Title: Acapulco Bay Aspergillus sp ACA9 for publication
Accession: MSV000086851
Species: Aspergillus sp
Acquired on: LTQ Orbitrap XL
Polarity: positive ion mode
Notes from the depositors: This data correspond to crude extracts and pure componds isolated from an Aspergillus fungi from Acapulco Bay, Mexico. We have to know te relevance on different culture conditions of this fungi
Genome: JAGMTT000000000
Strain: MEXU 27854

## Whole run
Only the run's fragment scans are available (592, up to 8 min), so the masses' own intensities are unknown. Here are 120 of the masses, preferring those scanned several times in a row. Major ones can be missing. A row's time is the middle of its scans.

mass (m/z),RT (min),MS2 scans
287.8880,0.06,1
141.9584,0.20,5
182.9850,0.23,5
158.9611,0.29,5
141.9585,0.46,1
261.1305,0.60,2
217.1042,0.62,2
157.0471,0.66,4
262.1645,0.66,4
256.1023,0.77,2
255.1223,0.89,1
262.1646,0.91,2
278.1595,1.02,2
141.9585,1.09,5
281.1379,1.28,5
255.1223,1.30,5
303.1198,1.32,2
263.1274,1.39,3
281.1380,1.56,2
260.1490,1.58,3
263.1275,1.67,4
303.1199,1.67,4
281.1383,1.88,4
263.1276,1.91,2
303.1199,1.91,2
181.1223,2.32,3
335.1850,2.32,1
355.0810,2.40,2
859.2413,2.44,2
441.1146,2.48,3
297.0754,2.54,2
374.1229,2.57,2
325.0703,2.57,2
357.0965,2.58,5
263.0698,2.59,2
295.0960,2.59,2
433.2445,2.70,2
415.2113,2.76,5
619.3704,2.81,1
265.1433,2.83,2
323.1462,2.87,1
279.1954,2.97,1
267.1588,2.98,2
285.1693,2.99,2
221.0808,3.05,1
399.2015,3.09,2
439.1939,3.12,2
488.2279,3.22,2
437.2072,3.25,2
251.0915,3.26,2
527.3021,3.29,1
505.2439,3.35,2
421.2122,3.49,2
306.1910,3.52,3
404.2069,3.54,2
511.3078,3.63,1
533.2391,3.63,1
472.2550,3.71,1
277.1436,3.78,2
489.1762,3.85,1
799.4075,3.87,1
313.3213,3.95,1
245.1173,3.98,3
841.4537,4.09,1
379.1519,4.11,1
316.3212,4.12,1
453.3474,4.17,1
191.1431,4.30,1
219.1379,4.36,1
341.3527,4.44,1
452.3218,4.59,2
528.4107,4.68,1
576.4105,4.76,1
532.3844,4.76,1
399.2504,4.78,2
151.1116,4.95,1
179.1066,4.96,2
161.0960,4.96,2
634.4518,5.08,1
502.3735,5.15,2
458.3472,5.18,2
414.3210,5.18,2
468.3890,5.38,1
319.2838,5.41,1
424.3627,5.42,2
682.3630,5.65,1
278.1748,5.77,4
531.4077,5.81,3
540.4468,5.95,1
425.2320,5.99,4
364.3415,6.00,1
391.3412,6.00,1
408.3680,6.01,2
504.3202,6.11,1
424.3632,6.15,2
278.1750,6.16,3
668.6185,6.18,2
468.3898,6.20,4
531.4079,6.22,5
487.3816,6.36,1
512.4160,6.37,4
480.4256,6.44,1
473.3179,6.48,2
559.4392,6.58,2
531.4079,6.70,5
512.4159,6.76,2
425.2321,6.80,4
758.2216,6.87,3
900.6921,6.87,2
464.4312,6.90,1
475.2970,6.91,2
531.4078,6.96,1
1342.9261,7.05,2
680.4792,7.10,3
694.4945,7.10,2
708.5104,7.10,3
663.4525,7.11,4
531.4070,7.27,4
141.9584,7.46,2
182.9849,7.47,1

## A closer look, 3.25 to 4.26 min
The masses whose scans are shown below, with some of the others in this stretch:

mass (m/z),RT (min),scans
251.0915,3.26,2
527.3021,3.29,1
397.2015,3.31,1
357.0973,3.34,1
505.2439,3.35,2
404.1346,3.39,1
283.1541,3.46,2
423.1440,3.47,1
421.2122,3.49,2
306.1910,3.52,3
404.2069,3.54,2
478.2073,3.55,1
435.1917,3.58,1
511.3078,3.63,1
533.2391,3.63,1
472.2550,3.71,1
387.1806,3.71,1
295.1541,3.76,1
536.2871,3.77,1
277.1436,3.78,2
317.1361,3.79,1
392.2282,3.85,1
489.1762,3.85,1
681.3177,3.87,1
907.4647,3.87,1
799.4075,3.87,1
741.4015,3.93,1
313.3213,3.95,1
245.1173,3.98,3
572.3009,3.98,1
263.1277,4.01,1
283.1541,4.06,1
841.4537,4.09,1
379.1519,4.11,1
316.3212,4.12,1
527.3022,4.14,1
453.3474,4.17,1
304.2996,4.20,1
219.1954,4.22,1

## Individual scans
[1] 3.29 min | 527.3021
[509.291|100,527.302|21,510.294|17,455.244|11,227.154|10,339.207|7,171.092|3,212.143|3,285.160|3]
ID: Tentative composition C32H39N4O3+. (p = 0.51).
Peaks:
227.154 = C15H19N2+
339.207 = C21H27N2O2+
455.244 = C28H31N4O2+ (loss of C4H8O)
509.291 = C32H37N4O2+ (loss of H2O)
527.302 = precursor

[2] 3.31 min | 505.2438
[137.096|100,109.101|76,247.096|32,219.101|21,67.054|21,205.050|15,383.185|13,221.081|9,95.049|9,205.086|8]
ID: Ranked ion formulas (unconfirmed): C27H37O9+ 0.58. If right, neutral C27H36O9, [M+H]+. Assuming C27H37O9+: fragments: 383.185 C23H27O5+, 247.096 C14H15O4+, 221.081 C12H13O4+, 219.101 C13H15O3+, 205.086 C12H13O3+, 205.050 C11H9O4+, 137.096 C9H13O+, 109.101 C8H13+, 95.049 C6H7O+, 67.054 C5H7+.

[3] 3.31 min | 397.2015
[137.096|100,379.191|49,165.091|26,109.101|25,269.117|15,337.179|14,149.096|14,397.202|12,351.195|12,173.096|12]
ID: Tentative composition C24H29O5+. (p = 0.79).
Peaks:
109.101 = C8H13+
137.096 = C9H13O+
149.096 = C10H13O+
165.091 = C10H13O2+
173.096 = C12H13O+
269.117 = C17H17O3+
337.179 = C22H25O3+ (loss of C2H4O2)
351.195 = C23H27O3+ (loss of CH2O2)
379.191 = C24H27O4+ (loss of H2O)
397.202 = precursor

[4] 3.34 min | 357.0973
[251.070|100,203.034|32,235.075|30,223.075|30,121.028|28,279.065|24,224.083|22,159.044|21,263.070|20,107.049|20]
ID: C19H16O7, seen as [M+H]+. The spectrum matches Butyrolactone II, COC(=O)C1(Cc2ccc(O)cc2)OC(=O)C(O)=C1c1ccc(O)cc1 (MSI level 2). Stereochemistry is not determined.
Peaks:
107.049 = C7H7O+ hydroxybenzyl
121.028 = C7H5O2+
159.044 = C10H7O2+
203.034 = C11H7O4+
223.075 = C15H11O2+
224.083 = C15H12O2+•
235.075 = C16H11O2+
251.070 = C16H11O3+
263.070 = C17H11O3+ (loss of C2H6O4)
279.065 = C17H11O4+ (loss of C2H6O3)

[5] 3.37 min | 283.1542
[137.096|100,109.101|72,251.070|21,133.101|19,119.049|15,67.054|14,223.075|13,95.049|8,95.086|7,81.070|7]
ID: Ion C15H23O5+, likely [M+H]+ of C15H22O5; structure open. (p = 0.88).
Peaks:
67.054 = C5H7+
81.070 = C6H9+
95.049 = C6H7O+
95.086 = C7H11+
109.101 = C8H13+
119.049 = C8H7O+
133.101 = C10H13+
137.096 = C9H13O+

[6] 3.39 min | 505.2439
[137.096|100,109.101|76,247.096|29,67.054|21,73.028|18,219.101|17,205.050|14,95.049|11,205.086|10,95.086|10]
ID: Ranked ion formulas (unconfirmed): C27H37O9+ 0.55. If right, neutral C27H36O9, [M+H]+. Assuming C27H37O9+: fragments: 247.096 C14H15O4+, 219.101 C13H15O3+, 205.086 C12H13O3+, 205.050 C11H9O4+, 137.096 C9H13O+, 109.101 C8H13+, 95.086 C7H11+, 95.049 C6H7O+, 73.028 C3H5O2+, 67.054 C5H7+.

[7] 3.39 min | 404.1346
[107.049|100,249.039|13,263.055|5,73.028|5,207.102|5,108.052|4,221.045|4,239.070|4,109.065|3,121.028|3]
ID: Ranked ion formulas (unconfirmed): C20H22NO8+ 0.59. Assuming C20H22NO8+: assigned ions: 263.055 C13H11O6+, 249.039 C12H9O6+, 221.045 C11H9O5+, 207.102 C12H15O3+, 107.049 C7H7O+, 73.028 C3H5O2+.

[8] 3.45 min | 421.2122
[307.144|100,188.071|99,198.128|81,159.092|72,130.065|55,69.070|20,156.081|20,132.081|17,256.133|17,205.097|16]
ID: Ion C25H29N2O4+, likely [M+H]+ of C25H28N2O4; structure open. (p = 0.95). Likely class: Carboxylic acids and derivatives.
Peaks:
69.070 = C5H9+
130.065 = C9H8N+
132.081 = C9H10N+
156.081 = C11H10N+
159.092 = C10H11N2+
188.071 = C11H10NO2+
198.128 = C14H16N+
205.097 = C11H13N2O2+
256.133 = C16H18NO2+
307.144 = C19H19N2O2+

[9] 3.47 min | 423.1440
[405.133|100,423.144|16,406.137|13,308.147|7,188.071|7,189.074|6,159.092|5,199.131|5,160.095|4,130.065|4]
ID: Ranked ion formulas (unconfirmed): C17H23N6O5S+ 0.28. Neutral losses: H2O to 405.133. Small ions: 159.092 C10H11N2+.

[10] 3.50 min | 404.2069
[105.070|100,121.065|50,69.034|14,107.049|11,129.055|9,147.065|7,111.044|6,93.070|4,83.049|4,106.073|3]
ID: Ion C22H30NO6+, likely [M+NH4]+ of C22H26O6; structure open. (p = 0.98).
Candidates for C22H26O6 [M+NH4]+, with the chance of each:
Cc1ccc(C2OC3COC(c4ccc(C)cc4)OC3C(C(O)CO)O2)cc1, p=0.47
Cc1ccc(C2OCC(C(O)C(O)C3COC(c4ccc(C)cc4)O3)O2)cc1, p=0.09
Cc1ccccc1C1OC2COC(c3ccccc3C)OC2C(C(O)CO)O1, p=0.04
Cc1ccc(C2OCC(C3OC(c4ccc(C)cc4)OC3C(O)CO)O2)cc1, p=0.03
something else, p=0.37
Peaks:
69.034 = C4H5O+
105.070 = C8H9+
107.049 = C7H7O+
111.044 = C6H7O2+
121.065 = C8H9O+
129.055 = C6H9O3+
147.065 = C6H11O4+

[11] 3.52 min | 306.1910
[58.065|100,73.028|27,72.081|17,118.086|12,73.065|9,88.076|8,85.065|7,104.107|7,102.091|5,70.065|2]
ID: Precursor ion composition C14H28NO6+; no structure assigned.
Peaks:
73.028 = C3H5O2+
73.065 = C4H9O+
85.065 = C5H9O+

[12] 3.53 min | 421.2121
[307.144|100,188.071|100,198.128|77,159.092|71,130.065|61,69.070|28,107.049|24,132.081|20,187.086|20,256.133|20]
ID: Ion C25H29N2O4+, likely [M+H]+ of C25H28N2O4; structure open. (p = 0.94).
Peaks:
69.070 = C5H9+
107.049 = C7H7O+
130.065 = C9H8N+
132.081 = C9H10N+
159.092 = C10H11N2+
187.086 = C11H11N2O+
188.071 = C11H10NO2+
198.128 = C14H16N+
256.133 = C16H18NO2+
307.144 = C19H19N2O2+

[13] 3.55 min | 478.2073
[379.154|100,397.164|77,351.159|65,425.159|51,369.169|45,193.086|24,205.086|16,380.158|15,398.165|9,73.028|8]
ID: Ion C24H32NO9+, likely [M+NH4]+ of C24H28O9; structure open. (p = 0.98).
Peaks:
73.028 = C3H5O2+
193.086 = C11H13O3+
205.086 = C12H13O3+
351.159 = C22H23O4+
369.169 = C22H25O5+
379.154 = C23H23O5+
397.164 = C23H25O6+
425.159 = C24H25O7+ (loss of 2 H2O + NH3)

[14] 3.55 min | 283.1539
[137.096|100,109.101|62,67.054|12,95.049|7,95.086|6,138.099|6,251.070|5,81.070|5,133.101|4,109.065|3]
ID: Ion C15H23O5+, likely [M+H]+ of C15H22O5; structure open. (p = 0.89).
Peaks:
67.054 = C5H7+
81.070 = C6H9+
95.049 = C6H7O+
95.086 = C7H11+
109.101 = C8H13+
137.096 = C9H13O+

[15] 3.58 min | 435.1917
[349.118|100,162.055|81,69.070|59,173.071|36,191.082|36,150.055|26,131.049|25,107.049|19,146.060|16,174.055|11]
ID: Composition C25H27N2O5+; not identified further. (p = 0.92).
Peaks:
69.070 = C5H9+
107.049 = C7H7O+
131.049 = C9H7O+
146.060 = C9H8NO+
150.055 = C8H8NO2+
162.055 = C9H8NO2+
173.071 = C10H9N2O+
174.055 = C10H8NO2+
191.082 = C10H11N2O2+
349.118 = C20H17N2O4+ (loss of C5H10O)

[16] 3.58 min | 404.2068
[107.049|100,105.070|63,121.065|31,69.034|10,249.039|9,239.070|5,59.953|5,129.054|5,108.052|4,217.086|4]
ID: Tentative composition C22H30NO6+. (p = 0.57).
Peaks:
69.034 = C4H5O+
105.070 = C8H9+
107.049 = C7H7O+
121.065 = C8H9O+
129.054 = C6H9O3+
217.086 = C13H13O3+
249.039 = C12H9O6+

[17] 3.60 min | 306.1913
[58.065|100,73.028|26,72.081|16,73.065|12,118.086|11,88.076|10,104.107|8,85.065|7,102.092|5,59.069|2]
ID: Ranked ion formulas (unconfirmed): C14H28NO6+ 0.84. Assuming C14H28NO6+: fragments: 85.065 C5H9O+, 73.065 C4H9O+, 73.028 C3H5O2+.

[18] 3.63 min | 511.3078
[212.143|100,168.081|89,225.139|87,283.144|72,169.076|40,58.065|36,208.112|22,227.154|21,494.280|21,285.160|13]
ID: Ranked ion formulas (unconfirmed): C32H39N4O2+ 0.13. Small ions: 58.065 C3H8N+.

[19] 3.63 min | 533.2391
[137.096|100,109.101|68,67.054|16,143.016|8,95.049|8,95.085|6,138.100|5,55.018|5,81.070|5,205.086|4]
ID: Ranked ion formulas (unconfirmed): C29H41O5S2+ 0.48; C25H41O10S+ 0.15. Small ions: 137.096 C9H13O+, 109.101 C8H13+, 95.085 C7H11+, 95.049 C6H7O+, 67.054 C5H7+, 55.018 C3H3O+.

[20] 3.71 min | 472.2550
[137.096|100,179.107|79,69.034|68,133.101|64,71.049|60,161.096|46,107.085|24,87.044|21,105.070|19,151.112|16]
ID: Ranked ion formulas (unconfirmed): C23H38NO9+ 0.24. Small ions: 151.112 C10H15O+, 137.096 C9H13O+, 133.101 C10H13+, 107.085 C8H11+, 105.070 C8H9+, 87.044 C4H7O2+, 71.049 C4H7O+, 69.034 C4H5O+.

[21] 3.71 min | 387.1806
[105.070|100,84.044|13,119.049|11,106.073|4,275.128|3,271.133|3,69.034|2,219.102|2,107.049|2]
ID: Tentatively Cc1ccc(C2OC3COC(c4ccc(C)cc4)OC3C(C(O)CO)O2)cc1 (C22H26O6, [M+H]+). (p = 0.57).
Candidates for C22H26O6 [M+H]+, with the chance of each:
Cc1ccc(C2OC3COC(c4ccc(C)cc4)OC3C(C(O)CO)O2)cc1, p=0.57
something else, p=0.43
Peaks:
105.070 = C8H9+
119.049 = C8H7O+

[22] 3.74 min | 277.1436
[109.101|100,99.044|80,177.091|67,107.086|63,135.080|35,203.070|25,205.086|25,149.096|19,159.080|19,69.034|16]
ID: Composition C16H21O4+; not identified further. (p = 1.00).
Peaks:
69.034 = C4H5O+
99.044 = C5H7O2+
107.086 = C8H11+
109.101 = C8H13+
135.080 = C9H11O+
149.096 = C10H13O+
159.080 = C11H11O+
177.091 = C11H13O2+
203.070 = C12H11O3+ (loss of C4H10O)
205.086 = C12H13O3+ (loss of C4H8O)

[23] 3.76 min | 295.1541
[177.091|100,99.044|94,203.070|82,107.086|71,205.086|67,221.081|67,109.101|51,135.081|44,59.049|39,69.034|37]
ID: Ion C16H23O5+, likely [M+H]+ of C16H22O5; structure open. (p = 0.91).
Peaks:
59.049 = C3H7O+
69.034 = C4H5O+
99.044 = C5H7O2+
107.086 = C8H11+
109.101 = C8H13+
135.081 = C9H11O+
177.091 = C11H13O2+
205.086 = C12H13O3+ (loss of C4H10O2)
221.081 = C12H13O4+ (loss of C4H10O)

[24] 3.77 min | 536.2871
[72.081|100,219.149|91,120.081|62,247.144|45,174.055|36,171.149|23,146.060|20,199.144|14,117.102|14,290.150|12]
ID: Ion C29H38N5O5+, likely [M+H]+ of C29H37N5O5; structure open. (p = 0.81).
Peaks:
72.081 = C4H10N+
117.102 = C5H13N2O+
120.081 = C8H10N+
146.060 = C9H8NO+
171.149 = C9H19N2O+
174.055 = C10H8NO2+
199.144 = C10H19N2O2+
219.149 = C13H19N2O+
247.144 = C14H19N2O2+
290.150 = C15H20N3O3+

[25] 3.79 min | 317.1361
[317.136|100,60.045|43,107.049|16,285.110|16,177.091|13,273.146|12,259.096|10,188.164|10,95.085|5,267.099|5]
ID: Elutes with scan 23, and together they fit one molecule, C16H22O5, as [M+H]+ there and [M+Na]+ here. So this ion is probably C16H22NaO5+.
Peaks:
95.085 = C7H11+
107.049 = C7H7O+
177.091 = C11H13O2+
273.146 = C15H22NaO3+ (loss of CO2)
285.110 = C15H18NaO4+ (loss of CH4O)
317.136 = precursor

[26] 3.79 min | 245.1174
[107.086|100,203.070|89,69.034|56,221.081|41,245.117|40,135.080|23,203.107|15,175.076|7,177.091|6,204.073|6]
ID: Composition C15H17O3+; not identified further. (p = 1.00).
Peaks:
69.034 = C4H5O+
107.086 = C8H11+
135.080 = C9H11O+
175.076 = C11H11O2+ (loss of C4H6O)
177.091 = C11H13O2+ (loss of C4H4O)
203.070 = C12H11O3+ (loss of C3H6)
203.107 = C13H15O2+ (loss of C2H2O)
245.117 = precursor

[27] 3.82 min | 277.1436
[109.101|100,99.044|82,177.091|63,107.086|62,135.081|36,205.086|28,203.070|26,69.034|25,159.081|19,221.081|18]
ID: Elutes with scan 23, and the two masses fit one molecule, C16H22O5, as [M+H]+ there and [M+H-H2O]+ here. The ion is then C16H21O4+.
Peaks:
69.034 = C4H5O+
99.044 = C5H7O2+
107.086 = C8H11+
109.101 = C8H13+
135.081 = C9H11O+
159.081 = C11H11O+
177.091 = C11H13O2+
203.070 = C12H11O3+ (loss of C4H10O)
205.086 = C12H13O3+ (loss of C4H8O)
221.081 = C12H13O4+ (loss of C4H8)

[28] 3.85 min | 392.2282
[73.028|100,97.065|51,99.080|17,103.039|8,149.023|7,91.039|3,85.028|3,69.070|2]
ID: Ranked ion formulas (unconfirmed): C18H34NO8+ 0.84. If right, neutral C18H30O8, [M+NH4]+. Assuming C18H34NO8+: assigned ions: 149.023 C8H5O3+, 103.039 C4H7O3+, 99.080 C6H11O+, 97.065 C6H9O+, 73.028 C3H5O2+.

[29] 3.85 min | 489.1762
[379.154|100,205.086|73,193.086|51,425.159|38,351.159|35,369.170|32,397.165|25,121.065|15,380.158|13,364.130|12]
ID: Composition C25H29O10+; not identified further. (p = 0.96).
Peaks:
121.065 = C8H9O+
193.086 = C11H13O3+
205.086 = C12H13O3+
351.159 = C22H23O4+
364.130 = C22H20O5+•
369.170 = C22H25O5+
379.154 = C23H23O5+
397.165 = C23H25O6+ (loss of C2H4O4)
425.159 = C24H25O7+ (loss of CH2O2 + H2O)

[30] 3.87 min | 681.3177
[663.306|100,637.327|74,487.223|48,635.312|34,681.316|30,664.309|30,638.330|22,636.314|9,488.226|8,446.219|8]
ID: Ranked ion formulas (unconfirmed): C37H46FN2O9+ 0.50; C39H48F2O6P+ 0.50. Neutral losses: H2O to 663.306, CO2 to 637.327, CH2O2 to 635.312.

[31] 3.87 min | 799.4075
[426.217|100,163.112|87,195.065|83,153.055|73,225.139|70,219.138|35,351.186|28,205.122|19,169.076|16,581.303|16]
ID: Small ions: 163.112 C11H15O+, 153.055 C8H9O3+.

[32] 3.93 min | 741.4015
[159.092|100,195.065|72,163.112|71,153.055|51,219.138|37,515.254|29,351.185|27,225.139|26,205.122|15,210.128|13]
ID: Small ions: 163.112 C11H15O+, 159.092 C10H11N2+, 153.055 C8H9O3+. Commonly read as 159.092 (tryptophan immonium), though other structures fit.

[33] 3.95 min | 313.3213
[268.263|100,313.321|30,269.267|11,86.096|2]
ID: Likely N-[3-(dimethylamino)propyl]tetradecanamide, CCCCCCCCCCCCCC(=O)NCCCN(C)C or a close isomer (C19H40N2O, [M+H]+). (p = 0.81).
Peaks:
268.263 = C17H34NO+ (loss of C2H7N)
313.321 = precursor

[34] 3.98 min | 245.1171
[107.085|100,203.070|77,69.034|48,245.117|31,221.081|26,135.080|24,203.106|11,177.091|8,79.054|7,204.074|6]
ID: Composition C15H17O3+; not identified further. (p = 1.00).
Peaks:
69.034 = C4H5O+
79.054 = C6H7+
107.085 = C8H11+
135.080 = C9H11O+
177.091 = C11H13O2+ (loss of C4H4O)
203.070 = C12H11O3+ (loss of C3H6)
203.106 = C13H15O2+ (loss of C2H2O)
245.117 = precursor

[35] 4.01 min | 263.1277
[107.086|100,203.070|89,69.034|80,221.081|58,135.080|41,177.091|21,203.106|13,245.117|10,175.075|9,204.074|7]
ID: Composition C15H19O4+; not identified further. (p = 1.00).
Peaks:
69.034 = C4H5O+
107.086 = C8H11+
135.080 = C9H11O+
175.075 = C11H11O2+ (loss of C4H8O2)
177.091 = C11H13O2+ (loss of C4H6O2)
203.070 = C12H11O3+ (loss of C3H8O)
203.106 = C13H15O2+ (loss of C2H4O2)
221.081 = C12H13O4+ (loss of C3H6)
245.117 = C15H17O3+ (loss of H2O)

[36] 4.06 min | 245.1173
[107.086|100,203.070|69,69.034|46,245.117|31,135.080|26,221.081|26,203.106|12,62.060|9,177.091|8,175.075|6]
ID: Composition C15H17O3+; not identified further. (p = 1.00).
Peaks:
69.034 = C4H5O+
107.086 = C8H11+
135.080 = C9H11O+
175.075 = C11H11O2+ (loss of C4H6O)
177.091 = C11H13O2+ (loss of C4H4O)
203.070 = C12H11O3+ (loss of C3H6)
203.106 = C13H15O2+ (loss of C2H2O)
245.117 = precursor

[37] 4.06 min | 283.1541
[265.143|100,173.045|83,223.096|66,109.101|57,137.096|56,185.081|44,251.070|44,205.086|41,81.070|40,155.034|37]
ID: Composition C15H23O5+; not identified further. (p = 1.00).
Peaks:
81.070 = C6H9+
109.101 = C8H13+
137.096 = C9H13O+
155.034 = C7H7O4+
173.045 = C7H9O5+
185.081 = C9H13O4+ (loss of C6H10O)
205.086 = C12H13O3+
223.096 = C12H15O4+ (loss of C3H8O)
265.143 = C15H21O4+ (loss of H2O)

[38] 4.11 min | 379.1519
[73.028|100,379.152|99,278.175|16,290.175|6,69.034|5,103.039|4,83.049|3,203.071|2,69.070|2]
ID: Small ions: 73.028 C3H5O2+, 69.034 C4H5O+.

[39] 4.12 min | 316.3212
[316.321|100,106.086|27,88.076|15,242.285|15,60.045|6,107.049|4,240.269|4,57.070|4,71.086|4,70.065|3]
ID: Composition C19H42NO2+; not identified further. (p = 0.96).
Peaks:
57.070 = C4H9+
60.045 = C2H6NO+
70.065 = C4H8N+
71.086 = C5H11+
88.076 = C4H10NO+
106.086 = C4H12NO2+
240.269 = C16H34N+ (loss of C3H8O2)
242.285 = C16H36N+ (loss of C3H6O2)
316.321 = precursor

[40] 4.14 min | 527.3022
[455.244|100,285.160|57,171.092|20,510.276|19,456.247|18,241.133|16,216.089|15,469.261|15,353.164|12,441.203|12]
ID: Ranked ion formulas (unconfirmed): C32H39N4O3+ 0.32. Neutral losses: NH3 to 510.276. Small ions: 171.092 C11H11N2+.

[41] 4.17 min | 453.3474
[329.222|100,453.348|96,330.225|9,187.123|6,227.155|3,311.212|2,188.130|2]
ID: Tentative composition C29H45N2O2+. (p = 0.54).
Peaks:
187.123 = C12H15N2+
329.222 = C20H29N2O2+
453.348 = precursor

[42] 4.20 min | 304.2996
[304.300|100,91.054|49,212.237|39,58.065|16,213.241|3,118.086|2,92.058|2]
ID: [M]+ of C21H38N: Benzododecinium, CCCCCCCCCCCC[N+](C)(C)Cc1ccccc1, or an isomer much like it. (p = 0.96).
Peaks:
58.065 = C3H8N+
91.054 = C7H7+
212.237 = C14H30N+ (loss of C7H8)
304.300 = precursor

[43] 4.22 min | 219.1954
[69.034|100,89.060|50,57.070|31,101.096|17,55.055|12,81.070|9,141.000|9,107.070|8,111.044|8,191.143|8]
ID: Ion C12H27O3+, likely [M+H]+ of C12H26O3; structure open. (p = 0.77).
Peaks:
55.055 = C4H7+
57.070 = C4H9+
69.034 = C4H5O+
81.070 = C6H9+
101.096 = C6H13O+
107.070 = C4H11O3+

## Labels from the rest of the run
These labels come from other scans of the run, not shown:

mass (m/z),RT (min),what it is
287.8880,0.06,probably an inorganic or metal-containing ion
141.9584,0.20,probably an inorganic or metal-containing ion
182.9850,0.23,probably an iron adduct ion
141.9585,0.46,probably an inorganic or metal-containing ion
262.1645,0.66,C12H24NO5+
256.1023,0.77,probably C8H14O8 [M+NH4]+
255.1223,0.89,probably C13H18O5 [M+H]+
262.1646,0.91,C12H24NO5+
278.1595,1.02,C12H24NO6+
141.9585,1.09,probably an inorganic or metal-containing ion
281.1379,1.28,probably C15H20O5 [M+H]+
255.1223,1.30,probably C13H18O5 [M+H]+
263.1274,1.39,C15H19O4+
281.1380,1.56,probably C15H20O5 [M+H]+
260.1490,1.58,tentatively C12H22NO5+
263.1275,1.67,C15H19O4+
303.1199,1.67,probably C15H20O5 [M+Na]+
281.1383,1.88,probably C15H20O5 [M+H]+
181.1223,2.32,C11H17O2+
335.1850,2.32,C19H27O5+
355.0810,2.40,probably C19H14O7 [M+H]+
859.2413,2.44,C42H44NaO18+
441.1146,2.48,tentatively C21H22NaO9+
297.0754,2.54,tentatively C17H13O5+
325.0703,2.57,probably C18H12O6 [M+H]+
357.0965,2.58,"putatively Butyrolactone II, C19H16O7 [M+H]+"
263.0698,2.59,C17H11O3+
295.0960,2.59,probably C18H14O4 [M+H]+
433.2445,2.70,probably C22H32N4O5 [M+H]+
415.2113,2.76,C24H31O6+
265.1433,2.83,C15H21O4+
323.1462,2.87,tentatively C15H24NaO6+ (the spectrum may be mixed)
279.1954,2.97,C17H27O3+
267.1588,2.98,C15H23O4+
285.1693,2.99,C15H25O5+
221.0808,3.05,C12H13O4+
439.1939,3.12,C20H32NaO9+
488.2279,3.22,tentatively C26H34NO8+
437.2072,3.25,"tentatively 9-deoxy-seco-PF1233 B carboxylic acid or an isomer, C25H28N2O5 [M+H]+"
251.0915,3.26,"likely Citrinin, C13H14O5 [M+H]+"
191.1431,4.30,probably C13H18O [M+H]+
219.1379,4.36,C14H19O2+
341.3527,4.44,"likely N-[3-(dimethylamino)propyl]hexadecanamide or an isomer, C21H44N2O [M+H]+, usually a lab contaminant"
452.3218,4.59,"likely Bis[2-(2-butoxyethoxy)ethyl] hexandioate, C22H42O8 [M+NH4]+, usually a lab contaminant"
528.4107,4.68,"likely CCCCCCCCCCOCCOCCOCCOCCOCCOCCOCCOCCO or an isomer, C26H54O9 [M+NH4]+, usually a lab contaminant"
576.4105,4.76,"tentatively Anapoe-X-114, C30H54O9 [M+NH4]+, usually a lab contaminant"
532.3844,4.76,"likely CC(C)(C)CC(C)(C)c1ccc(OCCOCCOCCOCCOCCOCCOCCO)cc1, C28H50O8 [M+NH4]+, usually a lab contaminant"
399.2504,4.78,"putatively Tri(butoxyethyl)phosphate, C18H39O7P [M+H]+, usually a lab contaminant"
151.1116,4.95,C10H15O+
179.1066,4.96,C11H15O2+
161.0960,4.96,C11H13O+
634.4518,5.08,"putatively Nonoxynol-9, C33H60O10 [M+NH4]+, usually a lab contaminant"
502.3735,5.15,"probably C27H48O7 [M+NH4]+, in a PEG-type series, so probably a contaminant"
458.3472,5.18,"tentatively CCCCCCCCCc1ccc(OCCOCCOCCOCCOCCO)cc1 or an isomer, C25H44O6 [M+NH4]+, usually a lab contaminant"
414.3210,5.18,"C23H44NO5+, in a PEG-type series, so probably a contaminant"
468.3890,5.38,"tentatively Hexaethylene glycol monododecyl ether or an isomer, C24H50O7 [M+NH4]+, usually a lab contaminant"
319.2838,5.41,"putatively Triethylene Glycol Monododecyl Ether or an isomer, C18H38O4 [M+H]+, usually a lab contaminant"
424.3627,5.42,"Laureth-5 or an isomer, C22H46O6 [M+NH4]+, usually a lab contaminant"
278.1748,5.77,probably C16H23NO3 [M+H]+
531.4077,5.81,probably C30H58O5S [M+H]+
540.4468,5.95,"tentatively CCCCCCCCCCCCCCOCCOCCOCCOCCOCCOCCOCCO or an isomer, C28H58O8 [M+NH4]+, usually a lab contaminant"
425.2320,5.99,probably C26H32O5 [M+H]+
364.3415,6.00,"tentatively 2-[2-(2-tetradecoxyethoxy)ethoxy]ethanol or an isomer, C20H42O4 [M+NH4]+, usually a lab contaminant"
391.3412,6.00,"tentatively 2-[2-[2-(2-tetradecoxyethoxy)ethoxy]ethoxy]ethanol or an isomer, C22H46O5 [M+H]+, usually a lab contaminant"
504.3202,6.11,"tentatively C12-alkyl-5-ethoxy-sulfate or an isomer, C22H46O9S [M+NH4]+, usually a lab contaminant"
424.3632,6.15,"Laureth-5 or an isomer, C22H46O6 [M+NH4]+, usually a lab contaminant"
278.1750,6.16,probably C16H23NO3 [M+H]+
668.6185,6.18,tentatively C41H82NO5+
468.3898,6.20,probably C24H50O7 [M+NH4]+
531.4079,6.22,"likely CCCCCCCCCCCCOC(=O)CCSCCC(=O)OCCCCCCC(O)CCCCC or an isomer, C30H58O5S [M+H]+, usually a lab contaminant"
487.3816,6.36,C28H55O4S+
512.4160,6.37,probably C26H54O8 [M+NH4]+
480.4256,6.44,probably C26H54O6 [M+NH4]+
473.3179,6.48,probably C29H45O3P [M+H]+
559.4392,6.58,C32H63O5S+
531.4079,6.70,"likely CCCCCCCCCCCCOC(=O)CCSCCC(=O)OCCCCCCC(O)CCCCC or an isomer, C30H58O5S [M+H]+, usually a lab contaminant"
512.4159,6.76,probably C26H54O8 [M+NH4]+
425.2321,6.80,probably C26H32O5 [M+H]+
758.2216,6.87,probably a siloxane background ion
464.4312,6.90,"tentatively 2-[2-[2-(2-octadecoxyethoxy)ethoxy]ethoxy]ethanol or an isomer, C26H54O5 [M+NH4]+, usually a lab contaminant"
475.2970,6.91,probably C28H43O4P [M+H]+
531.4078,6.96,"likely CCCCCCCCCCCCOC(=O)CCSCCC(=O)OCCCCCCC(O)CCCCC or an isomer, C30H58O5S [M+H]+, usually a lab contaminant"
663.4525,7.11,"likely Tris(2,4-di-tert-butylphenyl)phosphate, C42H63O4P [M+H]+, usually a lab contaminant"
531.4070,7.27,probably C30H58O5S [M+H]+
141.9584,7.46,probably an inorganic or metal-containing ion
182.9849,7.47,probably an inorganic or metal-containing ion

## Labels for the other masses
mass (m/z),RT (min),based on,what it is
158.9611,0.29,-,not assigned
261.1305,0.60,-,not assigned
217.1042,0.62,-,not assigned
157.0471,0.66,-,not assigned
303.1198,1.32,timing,probably [M+Na]+ of the molecule that gives 281.1379 (C15H20O5)
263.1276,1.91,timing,probably [M+H-H2O]+ of the molecule that gives 281.1383 (C15H20O5)
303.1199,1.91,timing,probably [M+Na]+ of the molecule that gives 281.1383 (C15H20O5)
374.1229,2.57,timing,probably [M+NH4]+ of the molecule that gives 357.0965 (putatively Butyrolactone II)
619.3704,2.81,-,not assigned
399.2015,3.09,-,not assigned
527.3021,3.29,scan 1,tentatively C32H39N4O3+
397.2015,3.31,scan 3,tentatively C24H29O5+
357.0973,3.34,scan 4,"putatively Butyrolactone II, C19H16O7 [M+H]+"
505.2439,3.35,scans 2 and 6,not assigned
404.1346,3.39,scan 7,not assigned
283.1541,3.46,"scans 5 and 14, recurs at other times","probably C15H22O5 [M+H]+ (perhaps background, or a peak's tail)"
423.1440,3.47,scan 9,not assigned
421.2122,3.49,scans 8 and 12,probably C25H28N2O4 [M+H]+
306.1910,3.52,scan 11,C14H28NO6+
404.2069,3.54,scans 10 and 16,probably C22H26O6 [M+NH4]+
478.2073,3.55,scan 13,probably C24H28O9 [M+NH4]+
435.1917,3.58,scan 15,C25H27N2O5+
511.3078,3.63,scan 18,not assigned
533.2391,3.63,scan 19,not assigned
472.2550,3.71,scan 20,not assigned
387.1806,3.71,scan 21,"tentatively Cc1ccc(C2OC3COC(c4ccc(C)cc4)OC3C(C(O)CO)O2)cc1, C22H26O6 [M+H]+"
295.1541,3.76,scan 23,probably C16H22O5 [M+H]+
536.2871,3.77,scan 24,probably C29H37N5O5 [M+H]+
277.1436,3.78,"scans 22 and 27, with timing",probably [M+H-H2O]+ of the molecule that gives 295.1541 (C16H22O5)
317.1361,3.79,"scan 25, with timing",probably [M+Na]+ of the molecule that gives 295.1541 (C16H22O5)
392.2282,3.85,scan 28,not assigned
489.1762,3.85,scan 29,C25H29O10+
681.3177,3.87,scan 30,not assigned
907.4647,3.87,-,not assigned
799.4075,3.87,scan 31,not assigned
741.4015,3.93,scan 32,not assigned
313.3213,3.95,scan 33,"likely N-[3-(dimethylamino)propyl]tetradecanamide or an isomer, C19H40N2O [M+H]+, usually a lab contaminant"
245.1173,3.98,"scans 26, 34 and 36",C15H17O3+
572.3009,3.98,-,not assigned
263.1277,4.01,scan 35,C15H19O4+
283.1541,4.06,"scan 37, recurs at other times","C15H23O5+ (perhaps background, or a peak's tail)"
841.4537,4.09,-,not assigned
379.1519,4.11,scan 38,not assigned
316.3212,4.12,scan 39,C19H42NO2+
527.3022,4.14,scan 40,not assigned
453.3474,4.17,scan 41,tentatively C29H45N2O2+
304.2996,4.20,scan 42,"Benzododecinium or an isomer, C21H38N [M]+, usually a lab contaminant"
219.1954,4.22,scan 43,probably C12H26O3 [M+H]+
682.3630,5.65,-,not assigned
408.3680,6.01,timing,"probably [M+NH4]+ of the molecule that gives 391.3412 (C22H46O5), usually a lab contaminant"
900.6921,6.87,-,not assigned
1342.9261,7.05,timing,"probably [2M+NH4]+ of the molecule that gives 663.4525 (likely Tris(2,4-di-tert-butylphenyl)phosphate), usually a lab contaminant"
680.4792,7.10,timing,"probably [M+NH4]+ of the molecule that gives 663.4525 (likely Tris(2,4-di-tert-butylphenyl)phosphate), usually a lab contaminant"
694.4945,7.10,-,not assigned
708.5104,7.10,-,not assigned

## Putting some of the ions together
- At 1.28 min, 2 masses probably come from one molecule, C15H20O5: 281.1379 [M+H]+ and 303.1198 [M+Na]+.
- At 1.88 min, 3 masses probably come from one molecule, C15H20O5: 281.1383 [M+H]+, 303.1199 [M+Na]+ and 263.1276 [M+H-H2O]+.
- At 2.58 min, 2 masses probably come from one molecule, putatively Butyrolactone II (C19H16O7): 357.0965 [M+H]+ and 374.1229 [M+NH4]+.
- At 3.76 min, 3 masses probably come from one molecule, C16H22O5: 295.1541 [M+H]+, 317.1361 [M+Na]+ and 277.1436 [M+H-H2O]+.
- At 6.00 min, 2 masses probably come from one molecule, tentatively 2-[2-[2-(2-tetradecoxyethoxy)ethoxy]ethoxy]ethanol or an isomer (C22H46O5), usually a lab contaminant: 391.3412 [M+H]+ and 408.3680 [M+NH4]+.
- At 7.11 min, 3 masses probably come from one molecule, likely Tris(2,4-di-tert-butylphenyl)phosphate (C42H63O4P), usually a lab contaminant: 663.4525 [M+H]+, 680.4792 [M+NH4]+ and 1342.9261 [2M+NH4]+.